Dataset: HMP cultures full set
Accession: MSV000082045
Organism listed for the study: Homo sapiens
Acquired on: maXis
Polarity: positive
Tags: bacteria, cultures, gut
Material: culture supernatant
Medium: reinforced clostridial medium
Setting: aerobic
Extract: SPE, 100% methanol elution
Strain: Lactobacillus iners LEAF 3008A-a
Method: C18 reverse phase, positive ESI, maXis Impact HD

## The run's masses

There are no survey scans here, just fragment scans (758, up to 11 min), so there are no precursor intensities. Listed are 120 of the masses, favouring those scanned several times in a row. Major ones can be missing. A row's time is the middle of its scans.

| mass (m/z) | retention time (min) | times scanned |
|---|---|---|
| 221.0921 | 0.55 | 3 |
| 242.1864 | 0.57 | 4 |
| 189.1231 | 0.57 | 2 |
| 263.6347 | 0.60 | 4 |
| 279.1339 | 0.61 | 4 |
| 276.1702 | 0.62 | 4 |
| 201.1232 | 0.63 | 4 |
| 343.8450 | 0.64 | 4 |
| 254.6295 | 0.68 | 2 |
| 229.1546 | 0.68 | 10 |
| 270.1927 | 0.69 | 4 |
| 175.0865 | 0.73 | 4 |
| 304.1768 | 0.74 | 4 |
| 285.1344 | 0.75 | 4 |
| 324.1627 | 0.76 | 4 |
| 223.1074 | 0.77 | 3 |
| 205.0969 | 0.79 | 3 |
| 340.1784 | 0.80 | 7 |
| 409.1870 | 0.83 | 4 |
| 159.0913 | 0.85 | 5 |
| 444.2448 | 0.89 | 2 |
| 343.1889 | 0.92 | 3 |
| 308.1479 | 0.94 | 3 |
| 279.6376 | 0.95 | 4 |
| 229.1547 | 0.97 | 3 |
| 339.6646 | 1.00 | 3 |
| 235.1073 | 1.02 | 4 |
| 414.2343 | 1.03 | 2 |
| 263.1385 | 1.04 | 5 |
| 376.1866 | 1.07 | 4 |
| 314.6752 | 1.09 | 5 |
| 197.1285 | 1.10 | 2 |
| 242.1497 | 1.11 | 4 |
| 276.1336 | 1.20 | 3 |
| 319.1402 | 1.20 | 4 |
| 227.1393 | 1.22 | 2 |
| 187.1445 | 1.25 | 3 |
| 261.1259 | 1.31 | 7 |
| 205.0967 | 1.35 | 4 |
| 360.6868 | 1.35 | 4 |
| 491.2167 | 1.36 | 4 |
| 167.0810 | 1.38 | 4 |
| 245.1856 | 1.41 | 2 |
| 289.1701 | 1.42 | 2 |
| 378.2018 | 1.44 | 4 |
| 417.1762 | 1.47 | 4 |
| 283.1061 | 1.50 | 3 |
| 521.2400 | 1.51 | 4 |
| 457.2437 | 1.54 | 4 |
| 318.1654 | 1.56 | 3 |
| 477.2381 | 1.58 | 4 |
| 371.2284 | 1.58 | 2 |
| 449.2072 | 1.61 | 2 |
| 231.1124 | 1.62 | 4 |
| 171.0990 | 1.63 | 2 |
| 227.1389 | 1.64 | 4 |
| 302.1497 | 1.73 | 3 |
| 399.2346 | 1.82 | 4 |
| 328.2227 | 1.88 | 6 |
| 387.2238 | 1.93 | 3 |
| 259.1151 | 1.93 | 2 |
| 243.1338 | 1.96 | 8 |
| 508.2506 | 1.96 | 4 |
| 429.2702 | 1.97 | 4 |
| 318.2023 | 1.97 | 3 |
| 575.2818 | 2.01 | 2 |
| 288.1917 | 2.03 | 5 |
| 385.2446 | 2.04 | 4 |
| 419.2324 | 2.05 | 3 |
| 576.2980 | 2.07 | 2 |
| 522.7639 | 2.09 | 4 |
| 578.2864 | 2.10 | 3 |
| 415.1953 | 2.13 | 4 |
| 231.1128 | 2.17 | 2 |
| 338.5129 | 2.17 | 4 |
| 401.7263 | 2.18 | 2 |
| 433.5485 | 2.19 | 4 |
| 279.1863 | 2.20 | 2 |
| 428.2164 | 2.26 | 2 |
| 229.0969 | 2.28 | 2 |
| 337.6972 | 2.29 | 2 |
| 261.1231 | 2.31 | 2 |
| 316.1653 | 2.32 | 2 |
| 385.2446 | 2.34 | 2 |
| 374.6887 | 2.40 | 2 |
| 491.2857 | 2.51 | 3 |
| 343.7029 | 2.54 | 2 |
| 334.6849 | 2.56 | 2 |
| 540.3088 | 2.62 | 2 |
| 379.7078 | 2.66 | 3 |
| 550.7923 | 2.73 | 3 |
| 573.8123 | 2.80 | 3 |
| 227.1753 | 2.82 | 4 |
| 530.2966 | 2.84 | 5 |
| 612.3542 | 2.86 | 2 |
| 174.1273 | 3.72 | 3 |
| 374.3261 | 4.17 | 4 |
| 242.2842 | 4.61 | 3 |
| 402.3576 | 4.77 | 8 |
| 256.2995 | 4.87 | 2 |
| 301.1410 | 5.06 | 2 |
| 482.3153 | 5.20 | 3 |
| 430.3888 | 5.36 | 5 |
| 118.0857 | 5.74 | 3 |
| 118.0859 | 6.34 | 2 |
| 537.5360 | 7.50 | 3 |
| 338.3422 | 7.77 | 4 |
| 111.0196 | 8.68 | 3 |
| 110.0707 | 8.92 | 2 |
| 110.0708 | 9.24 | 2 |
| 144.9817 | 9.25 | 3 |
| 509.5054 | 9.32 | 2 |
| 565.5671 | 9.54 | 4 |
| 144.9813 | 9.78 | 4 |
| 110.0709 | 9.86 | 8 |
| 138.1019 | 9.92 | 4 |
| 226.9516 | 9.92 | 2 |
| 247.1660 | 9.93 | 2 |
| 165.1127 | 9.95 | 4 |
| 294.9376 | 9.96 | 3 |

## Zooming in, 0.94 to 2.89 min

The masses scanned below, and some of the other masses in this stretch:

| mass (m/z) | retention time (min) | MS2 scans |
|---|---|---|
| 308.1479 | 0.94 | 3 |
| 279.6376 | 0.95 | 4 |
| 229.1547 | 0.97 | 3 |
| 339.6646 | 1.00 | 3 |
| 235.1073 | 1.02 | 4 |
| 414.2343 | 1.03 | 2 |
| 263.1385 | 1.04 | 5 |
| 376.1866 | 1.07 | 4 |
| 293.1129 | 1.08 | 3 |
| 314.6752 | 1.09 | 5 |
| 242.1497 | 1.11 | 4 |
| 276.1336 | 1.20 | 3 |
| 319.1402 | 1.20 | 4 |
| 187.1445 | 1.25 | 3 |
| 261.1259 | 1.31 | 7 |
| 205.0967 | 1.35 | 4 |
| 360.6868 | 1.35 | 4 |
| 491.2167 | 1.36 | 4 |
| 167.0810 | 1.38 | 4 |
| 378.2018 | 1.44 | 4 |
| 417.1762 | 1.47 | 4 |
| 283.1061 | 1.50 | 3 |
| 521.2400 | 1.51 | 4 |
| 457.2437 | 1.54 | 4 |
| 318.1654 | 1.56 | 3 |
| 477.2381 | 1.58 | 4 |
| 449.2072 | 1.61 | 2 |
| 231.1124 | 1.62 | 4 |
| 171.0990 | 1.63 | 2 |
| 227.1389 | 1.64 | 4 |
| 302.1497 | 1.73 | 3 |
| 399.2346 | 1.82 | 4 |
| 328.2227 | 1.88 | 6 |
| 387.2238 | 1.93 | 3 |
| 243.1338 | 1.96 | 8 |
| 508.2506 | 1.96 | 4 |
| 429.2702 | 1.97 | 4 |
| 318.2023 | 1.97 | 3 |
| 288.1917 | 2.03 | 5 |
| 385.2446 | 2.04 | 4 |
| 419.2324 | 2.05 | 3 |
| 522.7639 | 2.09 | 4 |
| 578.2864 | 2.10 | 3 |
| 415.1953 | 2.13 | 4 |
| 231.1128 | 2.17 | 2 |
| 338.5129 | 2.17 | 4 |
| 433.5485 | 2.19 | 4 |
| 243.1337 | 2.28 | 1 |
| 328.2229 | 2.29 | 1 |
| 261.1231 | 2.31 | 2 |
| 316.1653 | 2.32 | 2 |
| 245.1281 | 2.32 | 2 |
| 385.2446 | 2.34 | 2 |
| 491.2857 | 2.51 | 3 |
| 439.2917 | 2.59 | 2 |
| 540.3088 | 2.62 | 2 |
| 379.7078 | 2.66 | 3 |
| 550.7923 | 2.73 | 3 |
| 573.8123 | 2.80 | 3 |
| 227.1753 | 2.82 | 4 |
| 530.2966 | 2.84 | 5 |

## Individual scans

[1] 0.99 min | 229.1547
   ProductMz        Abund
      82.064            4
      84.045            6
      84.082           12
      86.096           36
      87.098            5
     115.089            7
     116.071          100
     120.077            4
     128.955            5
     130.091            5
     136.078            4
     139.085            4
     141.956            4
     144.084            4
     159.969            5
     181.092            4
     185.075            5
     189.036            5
Ion C11H21N2O3+, likely [M+H]+ of C11H20N2O3; structure open. Estimated probability 0.94. Likely class: Carboxylic acids and derivatives.
Annotated peaks: m/z 116.071 C5H10NO2+; m/z 86.096 C5H12N+; m/z 84.082 C5H10N+; m/z 84.045 C4H6NO+

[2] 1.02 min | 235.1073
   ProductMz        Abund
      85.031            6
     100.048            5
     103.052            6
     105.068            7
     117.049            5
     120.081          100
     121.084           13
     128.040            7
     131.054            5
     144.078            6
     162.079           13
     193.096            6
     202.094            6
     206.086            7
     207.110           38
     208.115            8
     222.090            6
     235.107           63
Ion C12H15N2O3+, likely [M+H]+ of C12H14N2O3; structure open. Estimated probability 0.92. Likely class: Carboxylic acids and derivatives.
Annotated peaks: m/z 235.107 precursor; m/z 193.096 C10H13N2O2+ (loss of C2H2O); m/z 162.079 C9H10N2O+•

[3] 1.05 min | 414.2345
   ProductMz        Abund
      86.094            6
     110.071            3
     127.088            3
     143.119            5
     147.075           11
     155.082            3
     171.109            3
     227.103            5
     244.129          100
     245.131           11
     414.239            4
Ion C18H32N5O6+, likely [M+H]+ of C18H31N5O6; structure open. Estimated probability 0.96. Likely class: Polypeptides.
Annotated peaks: m/z 244.129 C10H18N3O4+; m/z 227.103 C10H15N2O4+; m/z 147.075 C5H11N2O3+
Candidates for C18H31N5O6 [M+H]+, with the chance of each: 15% CCC(C)C(NC(=O)CN)C(=O)N1CCCC1C(=O)NC(CCC(N)=O)C(=O)O (in silico); 6% CC(C)CC(NC(=O)CN)C(=O)N1CCCC1C(=O)NC(CCC(N)=O)C(=O)O (in silico); 79% other

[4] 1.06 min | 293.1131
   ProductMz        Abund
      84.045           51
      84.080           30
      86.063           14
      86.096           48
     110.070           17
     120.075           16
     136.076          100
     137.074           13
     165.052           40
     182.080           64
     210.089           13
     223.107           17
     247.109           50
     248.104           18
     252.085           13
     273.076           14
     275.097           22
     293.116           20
Ion C14H17N2O5+, likely [M+H]+ of C14H16N2O5; structure open. Estimated probability 0.84. Likely class: Carboxylic acids and derivatives.
Annotated peaks: m/z 252.085 C12H14NO5+ (loss of C2H3N); m/z 247.109 C13H15N2O3+ (loss of CH2O2); m/z 223.107 C11H15N2O3+ (loss of C3H2O2); m/z 210.089 C11H14O4+•; m/z 182.080 C9H12NO3+; m/z 136.076 C8H10NO+; m/z 86.096 C5H12N+; m/z 84.080 C5H10N+; m/z 84.045 C4H6NO+

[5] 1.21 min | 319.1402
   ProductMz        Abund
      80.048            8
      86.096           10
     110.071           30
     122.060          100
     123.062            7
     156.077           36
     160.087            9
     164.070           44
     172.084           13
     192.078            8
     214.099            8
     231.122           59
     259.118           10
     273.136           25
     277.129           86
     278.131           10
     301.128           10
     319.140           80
Ion C15H19N4O4+, likely [M+H]+ of C15H18N4O4; structure open. Estimated probability 0.90. Likely class: Carboxylic acids and derivatives.
Annotated peaks: m/z 319.140 precursor; m/z 301.128 C15H17N4O3+ (loss of H2O); m/z 277.129 C13H17N4O3+ (loss of C2H2O); m/z 259.118 C13H15N4O2+ (loss of C2H4O2); m/z 231.122 C12H15N4O+ (loss of C3H4O3); m/z 164.070 C9H10NO2+; m/z 160.087 C9H10N3+; m/z 156.077 C6H10N3O2+; m/z 122.060 C7H8NO+; m/z 110.071 C5H8N3+; m/z 86.096 C5H12N+
Candidates for C15H18N4O4 [M+H]+, with the chance of each: 17% CC(=O)c1cccn1CCC(=O)NC(Cc1cnc[nH]1)C(=O)O (in silico); 83% other

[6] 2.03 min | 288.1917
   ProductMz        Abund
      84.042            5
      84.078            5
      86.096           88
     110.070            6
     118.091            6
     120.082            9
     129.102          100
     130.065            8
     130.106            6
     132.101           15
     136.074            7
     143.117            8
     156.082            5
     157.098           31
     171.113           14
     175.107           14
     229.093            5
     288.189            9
Ion C13H26N3O4+, likely [M+H]+ of C13H25N3O4; structure open. Estimated probability 0.96.
Annotated peaks: m/z 288.189 precursor; m/z 175.107 C7H15N2O3+; m/z 171.113 C8H15N2O2+; m/z 157.098 C7H13N2O2+; m/z 143.117 C7H15N2O+; m/z 132.101 C6H14NO2+; m/z 130.065 C9H8N+; m/z 129.102 C6H13N2O+; m/z 110.070 C5H8N3+; m/z 86.096 C5H12N+
Candidates for C13H25N3O4 [M+H]+, with the chance of each: 10% Gly-Val-Leu, CC(C)CC(NC(=O)C(NC(=O)CN)C(C)C)C(=O)O; 8% Gly-Leu-Val, CC(C)CC(NC(=O)CN)C(=O)NC(C(=O)O)C(C)C; 7% Leu-Gly-Val, CC(C)CC(N)C(=O)NCC(=O)NC(C(=O)O)C(C)C; 6% Gly-Ile-Val, CCC(C)C(NC(=O)CN)C(=O)NC(C(=O)O)C(C)C; 5% Gly-Val-Ile, CCC(C)C(NC(=O)C(NC(=O)CN)C(C)C)C(=O)O; 64% other

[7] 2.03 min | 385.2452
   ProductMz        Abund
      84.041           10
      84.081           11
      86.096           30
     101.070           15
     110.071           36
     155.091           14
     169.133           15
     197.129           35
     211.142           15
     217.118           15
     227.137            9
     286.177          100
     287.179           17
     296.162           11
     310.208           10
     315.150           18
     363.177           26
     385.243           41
Ion C18H33N4O5+, likely [M+H]+ of C18H32N4O5; structure open. Estimated probability 0.91. Likely class: Polypeptides.
Annotated peaks: m/z 385.243 precursor; m/z 227.137 C11H19N2O3+; m/z 217.118 C9H17N2O4+; m/z 197.129 C10H17N2O2+; m/z 169.133 C9H17N2O+; m/z 110.071 C5H8N3+; m/z 101.070 C4H9N2O+; m/z 86.096 C5H12N+; m/z 84.081 C5H10N+
Candidates for C18H32N4O5 [M+H]+, with the chance of each: 15% CC(C)CC(NC(=O)C1CCCN1C(=O)C(N)C(C)C)C(=O)NCC(=O)O (in silico); 4% CCC(C)C(NC(=O)C1CCCN1C(=O)C(N)C(C)C)C(=O)NCC(=O)O (in silico); 81% other

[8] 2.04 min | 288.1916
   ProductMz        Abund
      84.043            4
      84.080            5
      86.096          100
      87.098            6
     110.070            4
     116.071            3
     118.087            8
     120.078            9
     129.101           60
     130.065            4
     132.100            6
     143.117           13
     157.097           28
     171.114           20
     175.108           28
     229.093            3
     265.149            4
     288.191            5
Ion C13H26N3O4+, likely [M+H]+ of C13H25N3O4; structure open. Estimated probability 0.98.
Annotated peaks: m/z 288.191 precursor; m/z 175.108 C7H15N2O3+; m/z 157.097 C7H13N2O2+; m/z 143.117 C7H15N2O+; m/z 129.101 C6H13N2O+; m/z 118.087 C5H12NO2+; m/z 86.096 C5H12N+; m/z 84.080 C5H10N+
Candidates for C13H25N3O4 [M+H]+, with the chance of each: 10% Gly-Val-Leu, CC(C)CC(NC(=O)C(NC(=O)CN)C(C)C)C(=O)O; 8% Gly-Leu-Val, CC(C)CC(NC(=O)CN)C(=O)NC(C(=O)O)C(C)C; 7% Leu-Gly-Val, CC(C)CC(N)C(=O)NCC(=O)NC(C(=O)O)C(C)C; 6% Gly-Ile-Val, CCC(C)C(NC(=O)CN)C(=O)NC(C(=O)O)C(C)C; 5% Gly-Val-Ile, CCC(C)C(NC(=O)C(NC(=O)CN)C(C)C)C(=O)O; 64% other

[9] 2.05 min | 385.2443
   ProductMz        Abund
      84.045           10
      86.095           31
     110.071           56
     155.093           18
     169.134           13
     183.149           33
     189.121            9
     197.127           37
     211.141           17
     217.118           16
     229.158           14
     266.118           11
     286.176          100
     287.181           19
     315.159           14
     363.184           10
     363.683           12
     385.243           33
Ion C18H33N4O5+, likely [M+H]+ of C18H32N4O5; structure open. Estimated probability 0.93. Likely class: Polypeptides.
Annotated peaks: m/z 385.243 precursor; m/z 286.176 C13H24N3O4+ (loss of C5H9NO); m/z 229.158 C16H21O+; m/z 217.118 C9H17N2O4+; m/z 211.141 C6H19N4O4+; m/z 197.127 C10H17N2O2+; m/z 183.149 C10H19N2O+; m/z 169.134 C9H17N2O+; m/z 155.093 C6H11N4O+; m/z 110.071 C5H8N3+; m/z 84.045 C4H6NO+
Candidates for C18H32N4O5 [M+H]+, with the chance of each: 15% CC(C)CC(NC(=O)C1CCCN1C(=O)C(N)C(C)C)C(=O)NCC(=O)O (in silico); 4% CCC(C)C(NC(=O)C1CCCN1C(=O)C(N)C(C)C)C(=O)NCC(=O)O (in silico); 81% other

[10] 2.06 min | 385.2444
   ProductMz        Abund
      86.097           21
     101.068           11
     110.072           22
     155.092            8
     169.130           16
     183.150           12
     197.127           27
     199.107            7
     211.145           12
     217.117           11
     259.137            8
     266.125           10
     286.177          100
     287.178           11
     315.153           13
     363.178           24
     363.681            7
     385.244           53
Ion C18H33N4O5+, likely [M+H]+ of C18H32N4O5; structure open. Estimated probability 0.98. Likely class: Polypeptides.
Annotated peaks: m/z 385.244 precursor; m/z 217.117 C9H17N2O4+; m/z 211.145 C11H19N2O2+; m/z 199.107 C9H15N2O3+; m/z 197.127 C10H17N2O2+; m/z 183.150 C10H19N2O+; m/z 155.092 C6H11N4O+; m/z 110.072 C5H8N3+; m/z 86.097 C5H12N+

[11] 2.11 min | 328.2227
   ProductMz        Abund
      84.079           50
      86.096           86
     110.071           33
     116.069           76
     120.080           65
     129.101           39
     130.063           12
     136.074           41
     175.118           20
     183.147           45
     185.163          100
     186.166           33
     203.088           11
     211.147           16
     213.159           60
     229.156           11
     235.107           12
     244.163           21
Ion C16H30N3O4+, likely [M+H]+ of C16H29N3O4; structure open. Estimated probability 0.94.
Annotated peaks: m/z 229.156 C11H21N2O3+ (loss of C5H9NO); m/z 213.159 C11H21N2O2+; m/z 185.163 C10H21N2O+; m/z 136.074 C8H10NO+; m/z 129.101 C6H13N2O+; m/z 116.069 C5H10NO2+; m/z 110.071 C5H8N3+; m/z 86.096 C5H12N+
Candidates for C16H29N3O4 [M+H]+, with the chance of each: 4% Val-Leu-Pro, CC(C)CC(NC(=O)C(N)C(C)C)C(=O)N1CCCC1C(=O)O; 4% Leu-Val-Pro, CC(C)CC(N)C(=O)NC(C(=O)N1CCCC1C(=O)O)C(C)C; 3% Val-Ile-Pro, CCC(C)C(NC(=O)C(N)C(C)C)C(=O)N1CCCC1C(=O)O; 3% Ile-Val-Pro, CCC(C)C(N)C(=O)NC(C(=O)N1CCCC1C(=O)O)C(C)C; 86% other

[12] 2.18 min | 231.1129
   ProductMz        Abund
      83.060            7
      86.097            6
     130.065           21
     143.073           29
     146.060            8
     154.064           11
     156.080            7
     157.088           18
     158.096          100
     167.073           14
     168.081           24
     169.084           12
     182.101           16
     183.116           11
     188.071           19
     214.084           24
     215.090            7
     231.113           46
Formula C13H14N2O2, ion [M+H]+. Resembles Tetrahydroharman-3-carboxylic acid (CC1NC(C(=O)O)Cc2c1[nH]c1ccccc21) but not peak for peak; possibly an isomer. Class: Harmala alkaloids.
Annotated peaks: m/z 231.113 precursor; m/z 214.084 C13H12NO2+ (loss of NH3); m/z 188.071 C11H10NO2+ (loss of C2H5N); m/z 168.081 C12H10N+ (loss of CH5NO2); m/z 167.073 C12H9N+•; m/z 158.096 C11H12N+ (loss of C2H3NO2); m/z 157.088 C11H11N+•; m/z 156.080 C11H10N+ (loss of C2H5NO2); m/z 154.064 C11H8N+ (loss of C2H7NO2); m/z 146.060 C9H8NO+ (loss of C4H7NO); m/z 143.073 C10H9N+•; m/z 130.065 C9H8N+

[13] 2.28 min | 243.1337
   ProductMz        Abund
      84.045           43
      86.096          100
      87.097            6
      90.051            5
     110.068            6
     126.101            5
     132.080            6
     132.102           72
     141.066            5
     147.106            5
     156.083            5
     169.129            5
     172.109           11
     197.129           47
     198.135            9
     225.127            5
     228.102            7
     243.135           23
Ion formula C11H19N2O4+; adduct and structure open. Estimated probability 1.00. Likely class: Carboxylic acids and derivatives.
Annotated peaks: m/z 243.135 precursor; m/z 197.129 C10H17N2O2+ (loss of CH2O2); m/z 141.066 C6H9N2O2+; m/z 132.102 C6H14NO2+; m/z 132.080 C9H10N+; m/z 86.096 C5H12N+; m/z 84.045 C4H6NO+

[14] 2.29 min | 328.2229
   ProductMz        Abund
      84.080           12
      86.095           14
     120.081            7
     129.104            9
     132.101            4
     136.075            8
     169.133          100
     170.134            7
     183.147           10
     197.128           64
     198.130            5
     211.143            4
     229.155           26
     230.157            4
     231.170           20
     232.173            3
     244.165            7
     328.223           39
Ion C16H30N3O4+, likely [M+H]+ of C16H29N3O4; structure open. Estimated probability 0.96.
Annotated peaks: m/z 328.223 precursor; m/z 244.165 C11H22N3O3+ (loss of C5H8O); m/z 231.170 C11H23N2O3+ (loss of C5H7NO); m/z 229.155 C11H21N2O3+ (loss of C5H9NO); m/z 197.128 C10H17N2O2+; m/z 169.133 C9H17N2O+; m/z 136.075 C8H10NO+; m/z 84.080 C5H10N+

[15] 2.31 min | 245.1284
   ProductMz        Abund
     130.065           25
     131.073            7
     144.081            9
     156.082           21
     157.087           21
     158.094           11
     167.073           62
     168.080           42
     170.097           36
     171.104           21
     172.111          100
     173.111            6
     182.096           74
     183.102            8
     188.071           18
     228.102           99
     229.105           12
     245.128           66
Ion formula C14H17N2O2+; adduct and structure open. Estimated probability 1.00.
Annotated peaks: m/z 245.128 precursor; m/z 228.102 C14H14NO2+ (loss of NH3); m/z 188.071 C11H10NO2+ (loss of C3H7N); m/z 182.096 C13H12N+ (loss of CH5NO2); m/z 172.111 C12H14N+ (loss of C2H3NO2); m/z 171.104 C12H13N+•; m/z 170.097 C12H12N+ (loss of C2H5NO2); m/z 168.080 C12H10N+ (loss of C2H7NO2); m/z 167.073 C12H9N+•; m/z 157.087 C11H11N+•; m/z 144.081 C10H10N+; m/z 130.065 C9H8N+

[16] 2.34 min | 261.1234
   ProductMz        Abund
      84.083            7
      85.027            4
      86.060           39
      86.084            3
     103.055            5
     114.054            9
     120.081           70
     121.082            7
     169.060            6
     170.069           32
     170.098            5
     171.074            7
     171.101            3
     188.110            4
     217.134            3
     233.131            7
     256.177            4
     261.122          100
Ion formula C14H17N2O3+; adduct and structure open. Estimated probability 1.00. Likely class: Carboxylic acids and derivatives.
Annotated peaks: m/z 261.122 precursor; m/z 217.134 C13H17N2O+ (loss of CO2); m/z 170.069 C7H10N2O3+•; m/z 169.060 C7H9N2O3+ (loss of C7H8); m/z 114.054 C5H8NO2+; m/z 103.055 C8H7+; m/z 86.060 C4H8NO+; m/z 85.027 C4H5O2+

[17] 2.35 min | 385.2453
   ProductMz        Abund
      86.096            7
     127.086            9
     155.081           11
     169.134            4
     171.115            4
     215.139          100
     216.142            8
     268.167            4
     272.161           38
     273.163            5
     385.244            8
Ion C18H33N4O5+, likely [M+H]+ of C18H32N4O5; structure open. Estimated probability 0.99. Likely class: Polypeptides.
Annotated peaks: m/z 385.244 precursor; m/z 215.139 C10H19N2O3+; m/z 155.081 C7H11N2O2+; m/z 127.086 C6H11N2O+; m/z 86.096 C5H12N+
Candidates for C18H32N4O5 [M+H]+, with the chance of each: 11% CCC(C)C(N)C(=O)NCC(=O)N1CCCC1C(=O)NC(C(=O)O)C(C)C (in silico); 11% CC(C)CC(N)C(=O)NCC(=O)N1CCCC1C(=O)NC(C(=O)O)C(C)C (in silico); 78% other

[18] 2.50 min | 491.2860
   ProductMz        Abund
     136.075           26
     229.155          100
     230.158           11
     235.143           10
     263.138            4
Ion formula C25H39N4O6+; adduct and structure open. Estimated probability 0.99. Likely class: Carboxylic acids and derivatives.
Annotated peaks: m/z 235.143 C13H19N2O2+; m/z 229.155 C11H21N2O3+; m/z 136.075 C8H10NO+

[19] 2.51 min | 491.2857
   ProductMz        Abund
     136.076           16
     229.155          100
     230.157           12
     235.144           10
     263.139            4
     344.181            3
Ion C25H39N4O6+, likely [M+H]+ of C25H38N4O6; structure open. Estimated probability 0.98. Likely class: Carboxylic acids and derivatives.
Annotated peaks: m/z 263.139 C14H19N2O3+; m/z 235.144 C13H19N2O2+; m/z 229.155 C11H21N2O3+; m/z 136.076 C8H10NO+
Candidates for C25H38N4O6 [M+H]+, with the chance of each: 46% tyrosyl-l-valyl-l-prolyl-l-leucine, CC(C)CC(NC(=O)C1CCCN1C(=O)C(NC(=O)C(N)Cc1ccc(O)cc1)C(C)C)C(=O)O; 9% CCC(C)C(NC(=O)C1CCCN1C(=O)C(NC(=O)C(N)Cc1ccc(O)cc1)C(C)C)C(=O)O (in silico); 45% other

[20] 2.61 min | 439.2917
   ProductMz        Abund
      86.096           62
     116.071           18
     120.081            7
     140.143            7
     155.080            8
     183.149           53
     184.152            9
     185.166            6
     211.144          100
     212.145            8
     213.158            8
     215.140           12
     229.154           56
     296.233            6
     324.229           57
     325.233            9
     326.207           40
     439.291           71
Ion C22H39N4O5+, likely [M+H]+ of C22H38N4O5; structure open. Estimated probability 0.95. Likely class: Polypeptides.
Annotated peaks: m/z 439.291 precursor; m/z 326.207 C16H28N3O4+; m/z 296.233 C16H30N3O2+; m/z 229.154 C11H21N2O3+; m/z 215.140 C10H19N2O3+; m/z 213.158 C11H21N2O2+; m/z 211.144 C11H19N2O2+; m/z 183.149 C10H19N2O+; m/z 155.080 C7H11N2O2+; m/z 140.143 C9H18N+; m/z 116.071 C5H10NO2+; m/z 86.096 C5H12N+

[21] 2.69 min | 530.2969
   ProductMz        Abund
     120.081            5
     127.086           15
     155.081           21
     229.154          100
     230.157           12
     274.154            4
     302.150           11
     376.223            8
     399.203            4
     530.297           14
Ion C27H40N5O6+, likely [M+H]+ of C27H39N5O6; structure open. Estimated probability 0.98. Likely class: Polypeptides.
Annotated peaks: m/z 530.297 precursor; m/z 376.223 C20H30N3O4+; m/z 302.150 C16H20N3O3+; m/z 229.154 C11H21N2O3+; m/z 155.081 C7H11N2O2+; m/z 127.086 C6H11N2O+
Candidates for C27H39N5O6 [M+H]+, with the chance of each: 49% CCC(C)C(NC(=O)C1CCCN1C(=O)C(Cc1ccccc1)NC(=O)C1CCCN1C(=O)CN)C(=O)O; 21% CC(C)CC(NC(=O)C1CCCN1C(=O)C(Cc1ccccc1)NC(=O)C1CCCN1C(=O)CN)C(=O)O; 30% other

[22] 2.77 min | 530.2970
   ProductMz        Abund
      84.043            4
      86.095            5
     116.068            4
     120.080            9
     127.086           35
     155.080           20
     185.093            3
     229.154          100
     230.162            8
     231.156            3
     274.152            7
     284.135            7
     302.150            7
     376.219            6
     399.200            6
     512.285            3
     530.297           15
Ion C27H40N5O6+, likely [M+H]+ of C27H39N5O6; structure open. Estimated probability 0.95. Likely class: Polypeptides.
Annotated peaks: m/z 530.297 precursor; m/z 399.200 C21H27N4O4+; m/z 284.135 C11H18N5O4+; m/z 229.154 C11H21N2O3+; m/z 155.080 C7H11N2O2+; m/z 127.086 C6H11N2O+; m/z 86.095 C5H12N+
Candidates for C27H39N5O6 [M+H]+, with the chance of each: 49% CCC(C)C(NC(=O)C1CCCN1C(=O)C(Cc1ccccc1)NC(=O)C1CCCN1C(=O)CN)C(=O)O; 21% CC(C)CC(NC(=O)C1CCCN1C(=O)C(Cc1ccccc1)NC(=O)C1CCCN1C(=O)CN)C(=O)O; 30% other

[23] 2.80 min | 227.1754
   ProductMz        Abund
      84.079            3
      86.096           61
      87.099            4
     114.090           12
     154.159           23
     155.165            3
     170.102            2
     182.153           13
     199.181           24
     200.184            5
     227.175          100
Ion formula C12H23N2O2+; adduct and structure open. Estimated probability 1.00. Likely class: Carboxylic acids and derivatives.
Annotated peaks: m/z 227.175 precursor; m/z 199.181 C11H23N2O+ (loss of CO); m/z 182.153 C11H20NO+ (loss of CH3NO); m/z 154.159 C10H20N+ (loss of C2H3NO2); m/z 114.090 C6H12NO+; m/z 86.096 C5H12N+

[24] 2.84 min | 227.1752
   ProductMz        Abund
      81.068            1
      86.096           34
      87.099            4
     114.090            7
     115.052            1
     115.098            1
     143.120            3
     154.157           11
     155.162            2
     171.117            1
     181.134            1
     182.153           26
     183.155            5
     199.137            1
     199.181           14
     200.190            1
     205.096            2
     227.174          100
Ion C12H23N2O2+, likely [M+H]+ of C12H22N2O2; structure open. Estimated probability 0.95. Likely class: Carboxylic acids and derivatives.
Annotated peaks: m/z 227.174 precursor; m/z 199.181 C11H23N2O+ (loss of CO); m/z 182.153 C11H20NO+ (loss of CH3NO); m/z 181.134 C10H17N2O+ (loss of C2H6O); m/z 154.157 C10H20N+ (loss of C2H3NO2); m/z 114.090 C6H12NO+; m/z 86.096 C5H12N+
Candidates for C12H22N2O2 [M+H]+, with the chance of each: 51% Cyclo(L-leucyl-leucyl), CC(C)CC1NC(=O)C(CC(C)C)NC1=O; 4% Cyclo-(Leu-Ile), CCC(C)C1N=C(O)C(CC(C)C)N=C1O; 45% other

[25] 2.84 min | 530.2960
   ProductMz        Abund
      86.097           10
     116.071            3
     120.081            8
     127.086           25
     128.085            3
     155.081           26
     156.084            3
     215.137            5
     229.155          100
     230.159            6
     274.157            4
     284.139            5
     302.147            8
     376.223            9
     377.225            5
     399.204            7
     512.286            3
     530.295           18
Ion C27H40N5O6+, likely [M+H]+ of C27H39N5O6; structure open. Estimated probability 0.95. Likely class: Polypeptides.
Annotated peaks: m/z 530.295 precursor; m/z 284.139 C16H18N3O2+; m/z 229.155 C11H21N2O3+; m/z 215.137 C10H19N2O3+; m/z 155.081 C7H11N2O2+; m/z 127.086 C6H11N2O+; m/z 86.097 C5H12N+
Candidates for C27H39N5O6 [M+H]+, with the chance of each: 49% CCC(C)C(NC(=O)C1CCCN1C(=O)C(Cc1ccccc1)NC(=O)C1CCCN1C(=O)CN)C(=O)O; 21% CC(C)CC(NC(=O)C1CCCN1C(=O)C(Cc1ccccc1)NC(=O)C1CCCN1C(=O)CN)C(=O)O; 30% other

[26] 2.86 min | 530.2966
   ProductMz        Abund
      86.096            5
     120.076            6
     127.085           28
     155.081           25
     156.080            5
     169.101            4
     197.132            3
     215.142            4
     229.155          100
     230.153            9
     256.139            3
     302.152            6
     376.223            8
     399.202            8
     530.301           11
Ion C27H40N5O6+, likely [M+H]+ of C27H39N5O6; structure open. Estimated probability 0.94. Likely class: Polypeptides.
Annotated peaks: m/z 530.301 precursor; m/z 399.202 C21H27N4O4+; m/z 230.153 C15H20NO+; m/z 229.155 C11H21N2O3+; m/z 156.080 C11H10N+; m/z 155.081 C7H11N2O2+; m/z 127.085 C6H11N2O+; m/z 86.096 C5H12N+
Candidates for C27H39N5O6 [M+H]+, with the chance of each: 49% CCC(C)C(NC(=O)C1CCCN1C(=O)C(Cc1ccccc1)NC(=O)C1CCCN1C(=O)CN)C(=O)O; 21% CC(C)CC(NC(=O)C1CCCN1C(=O)C(Cc1ccccc1)NC(=O)C1CCCN1C(=O)CN)C(=O)O; 30% other

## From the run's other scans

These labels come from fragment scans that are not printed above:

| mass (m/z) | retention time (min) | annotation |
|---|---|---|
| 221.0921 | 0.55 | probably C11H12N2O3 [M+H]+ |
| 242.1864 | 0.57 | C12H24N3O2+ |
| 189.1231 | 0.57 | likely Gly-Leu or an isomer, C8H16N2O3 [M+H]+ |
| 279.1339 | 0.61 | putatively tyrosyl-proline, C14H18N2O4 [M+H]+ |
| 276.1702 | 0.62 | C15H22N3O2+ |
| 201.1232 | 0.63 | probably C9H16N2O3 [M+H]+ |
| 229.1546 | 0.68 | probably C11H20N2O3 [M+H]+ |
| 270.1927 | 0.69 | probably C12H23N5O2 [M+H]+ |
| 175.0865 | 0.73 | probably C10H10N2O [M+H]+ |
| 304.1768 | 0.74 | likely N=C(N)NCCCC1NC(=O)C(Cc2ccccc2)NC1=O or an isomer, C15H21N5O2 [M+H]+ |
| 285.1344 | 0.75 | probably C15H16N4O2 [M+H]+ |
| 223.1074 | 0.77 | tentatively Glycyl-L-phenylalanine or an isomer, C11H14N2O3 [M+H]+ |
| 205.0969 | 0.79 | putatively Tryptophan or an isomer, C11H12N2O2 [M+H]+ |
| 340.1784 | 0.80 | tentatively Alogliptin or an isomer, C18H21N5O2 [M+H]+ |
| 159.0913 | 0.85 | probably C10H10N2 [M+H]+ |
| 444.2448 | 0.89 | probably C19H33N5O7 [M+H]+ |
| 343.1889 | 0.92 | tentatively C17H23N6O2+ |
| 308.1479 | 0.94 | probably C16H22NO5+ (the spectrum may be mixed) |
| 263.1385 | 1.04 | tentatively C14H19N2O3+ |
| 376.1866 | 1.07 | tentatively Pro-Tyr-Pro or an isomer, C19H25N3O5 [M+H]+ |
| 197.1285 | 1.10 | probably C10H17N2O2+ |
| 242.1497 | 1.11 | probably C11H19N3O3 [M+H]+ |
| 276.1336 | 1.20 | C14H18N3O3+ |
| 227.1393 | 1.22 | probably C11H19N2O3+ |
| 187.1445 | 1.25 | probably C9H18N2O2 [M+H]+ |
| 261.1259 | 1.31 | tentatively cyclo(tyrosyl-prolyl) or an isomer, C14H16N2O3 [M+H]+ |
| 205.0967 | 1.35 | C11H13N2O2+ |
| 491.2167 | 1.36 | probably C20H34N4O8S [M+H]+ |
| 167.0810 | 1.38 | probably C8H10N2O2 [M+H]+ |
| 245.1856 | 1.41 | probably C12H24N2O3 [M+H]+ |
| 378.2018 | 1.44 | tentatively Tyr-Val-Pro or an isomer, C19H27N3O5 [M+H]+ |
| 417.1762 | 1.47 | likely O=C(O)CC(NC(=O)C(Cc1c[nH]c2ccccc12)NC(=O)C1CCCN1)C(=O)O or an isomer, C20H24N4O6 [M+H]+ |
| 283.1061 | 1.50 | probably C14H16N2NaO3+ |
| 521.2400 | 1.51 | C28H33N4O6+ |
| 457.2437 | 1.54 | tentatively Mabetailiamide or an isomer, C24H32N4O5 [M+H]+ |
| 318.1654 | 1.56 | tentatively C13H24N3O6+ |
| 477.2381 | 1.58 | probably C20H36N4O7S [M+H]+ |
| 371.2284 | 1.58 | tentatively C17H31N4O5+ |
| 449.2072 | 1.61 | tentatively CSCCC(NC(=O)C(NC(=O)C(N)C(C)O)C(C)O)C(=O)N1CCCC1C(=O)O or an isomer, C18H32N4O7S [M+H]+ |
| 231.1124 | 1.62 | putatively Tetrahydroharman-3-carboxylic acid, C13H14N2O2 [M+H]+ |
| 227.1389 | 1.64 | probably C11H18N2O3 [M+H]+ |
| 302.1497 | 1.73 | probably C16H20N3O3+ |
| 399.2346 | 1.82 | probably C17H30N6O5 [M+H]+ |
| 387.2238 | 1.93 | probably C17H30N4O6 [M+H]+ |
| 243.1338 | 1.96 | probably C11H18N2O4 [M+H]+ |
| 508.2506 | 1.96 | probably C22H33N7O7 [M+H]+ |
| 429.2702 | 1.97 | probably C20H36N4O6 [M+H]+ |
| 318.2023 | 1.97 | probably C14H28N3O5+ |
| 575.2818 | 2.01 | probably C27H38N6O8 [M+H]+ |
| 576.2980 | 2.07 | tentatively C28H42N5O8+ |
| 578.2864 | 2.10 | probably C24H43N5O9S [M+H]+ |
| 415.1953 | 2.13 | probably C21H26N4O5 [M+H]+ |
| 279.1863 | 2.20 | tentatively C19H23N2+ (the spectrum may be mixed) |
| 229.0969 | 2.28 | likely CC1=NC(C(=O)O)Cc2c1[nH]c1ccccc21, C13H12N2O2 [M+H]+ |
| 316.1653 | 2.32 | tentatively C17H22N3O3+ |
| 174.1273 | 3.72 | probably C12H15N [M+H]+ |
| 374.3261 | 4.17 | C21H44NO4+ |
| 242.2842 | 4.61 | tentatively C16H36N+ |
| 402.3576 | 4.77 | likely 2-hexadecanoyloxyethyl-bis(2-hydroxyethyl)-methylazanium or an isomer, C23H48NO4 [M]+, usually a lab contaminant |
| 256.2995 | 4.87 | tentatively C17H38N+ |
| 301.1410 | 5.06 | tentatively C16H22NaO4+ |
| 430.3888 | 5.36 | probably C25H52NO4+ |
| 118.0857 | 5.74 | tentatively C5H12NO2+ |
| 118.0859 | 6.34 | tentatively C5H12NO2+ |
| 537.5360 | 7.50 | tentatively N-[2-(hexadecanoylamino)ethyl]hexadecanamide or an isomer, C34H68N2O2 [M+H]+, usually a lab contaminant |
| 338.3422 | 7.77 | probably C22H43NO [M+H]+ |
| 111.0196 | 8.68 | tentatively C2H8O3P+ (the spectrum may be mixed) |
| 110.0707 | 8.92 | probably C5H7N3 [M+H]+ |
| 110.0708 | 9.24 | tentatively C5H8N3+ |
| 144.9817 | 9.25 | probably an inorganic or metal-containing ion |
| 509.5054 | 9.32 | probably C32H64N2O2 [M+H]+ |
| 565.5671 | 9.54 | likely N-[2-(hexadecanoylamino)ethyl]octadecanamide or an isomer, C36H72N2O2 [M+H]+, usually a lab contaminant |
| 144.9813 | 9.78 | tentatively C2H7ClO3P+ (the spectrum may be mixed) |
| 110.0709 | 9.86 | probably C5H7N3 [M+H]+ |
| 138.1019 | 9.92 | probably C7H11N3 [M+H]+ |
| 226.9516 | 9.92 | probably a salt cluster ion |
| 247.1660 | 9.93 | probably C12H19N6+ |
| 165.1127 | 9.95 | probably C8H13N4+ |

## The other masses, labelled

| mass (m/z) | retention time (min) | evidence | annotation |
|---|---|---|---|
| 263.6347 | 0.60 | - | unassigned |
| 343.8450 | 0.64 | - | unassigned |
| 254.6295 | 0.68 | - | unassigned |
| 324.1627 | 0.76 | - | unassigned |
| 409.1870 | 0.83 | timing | probably [2M+H]+ of the molecule that gives 205.0969 (putatively Tryptophan or an isomer) |
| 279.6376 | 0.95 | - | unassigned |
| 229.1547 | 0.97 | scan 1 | probably C11H20N2O3 [M+H]+ |
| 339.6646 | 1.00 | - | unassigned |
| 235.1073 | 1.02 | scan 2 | probably C12H14N2O3 [M+H]+ |
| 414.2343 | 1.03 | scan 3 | probably C18H31N5O6 [M+H]+ |
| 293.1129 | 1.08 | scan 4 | probably C14H16N2O5 [M+H]+ |
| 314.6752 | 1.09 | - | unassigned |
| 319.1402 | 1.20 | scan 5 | probably C15H18N4O4 [M+H]+ |
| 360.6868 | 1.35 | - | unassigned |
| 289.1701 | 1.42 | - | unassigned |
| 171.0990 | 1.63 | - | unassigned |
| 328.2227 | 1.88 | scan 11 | probably C16H29N3O4 [M+H]+ |
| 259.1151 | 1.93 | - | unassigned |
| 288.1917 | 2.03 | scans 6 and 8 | probably C13H25N3O4 [M+H]+ |
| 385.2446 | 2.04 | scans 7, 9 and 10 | probably C18H32N4O5 [M+H]+ |
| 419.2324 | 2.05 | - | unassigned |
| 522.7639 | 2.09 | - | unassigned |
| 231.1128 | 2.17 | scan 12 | tentatively Tetrahydroharman-3-carboxylic acid or an isomer, C13H14N2O2 [M+H]+ |
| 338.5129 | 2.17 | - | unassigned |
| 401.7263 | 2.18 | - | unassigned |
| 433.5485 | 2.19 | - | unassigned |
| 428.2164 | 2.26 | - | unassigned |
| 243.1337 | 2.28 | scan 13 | C11H19N2O4+ |
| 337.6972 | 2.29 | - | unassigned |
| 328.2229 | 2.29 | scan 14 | probably C16H29N3O4 [M+H]+ |
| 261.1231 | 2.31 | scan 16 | C14H17N2O3+ |
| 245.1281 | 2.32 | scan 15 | C14H17N2O2+ |
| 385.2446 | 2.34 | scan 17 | probably C18H32N4O5 [M+H]+ |
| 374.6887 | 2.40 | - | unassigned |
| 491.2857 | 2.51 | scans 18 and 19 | probably C25H38N4O6 [M+H]+ |
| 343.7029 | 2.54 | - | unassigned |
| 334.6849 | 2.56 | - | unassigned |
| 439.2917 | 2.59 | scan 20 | probably C22H38N4O5 [M+H]+ |
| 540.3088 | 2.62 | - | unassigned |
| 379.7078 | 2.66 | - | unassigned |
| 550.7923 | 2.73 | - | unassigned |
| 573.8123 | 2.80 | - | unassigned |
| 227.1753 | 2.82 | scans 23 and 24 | probably C12H22N2O2 [M+H]+ |
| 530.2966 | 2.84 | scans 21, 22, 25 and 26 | probably C27H39N5O6 [M+H]+ |
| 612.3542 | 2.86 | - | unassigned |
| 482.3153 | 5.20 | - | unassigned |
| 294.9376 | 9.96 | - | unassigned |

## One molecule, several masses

- At 0.79 min, 2 masses probably come from one molecule, putatively Tryptophan or an isomer (C11H12N2O2): 205.0969 [M+H]+ and 409.1870 [2M+H]+.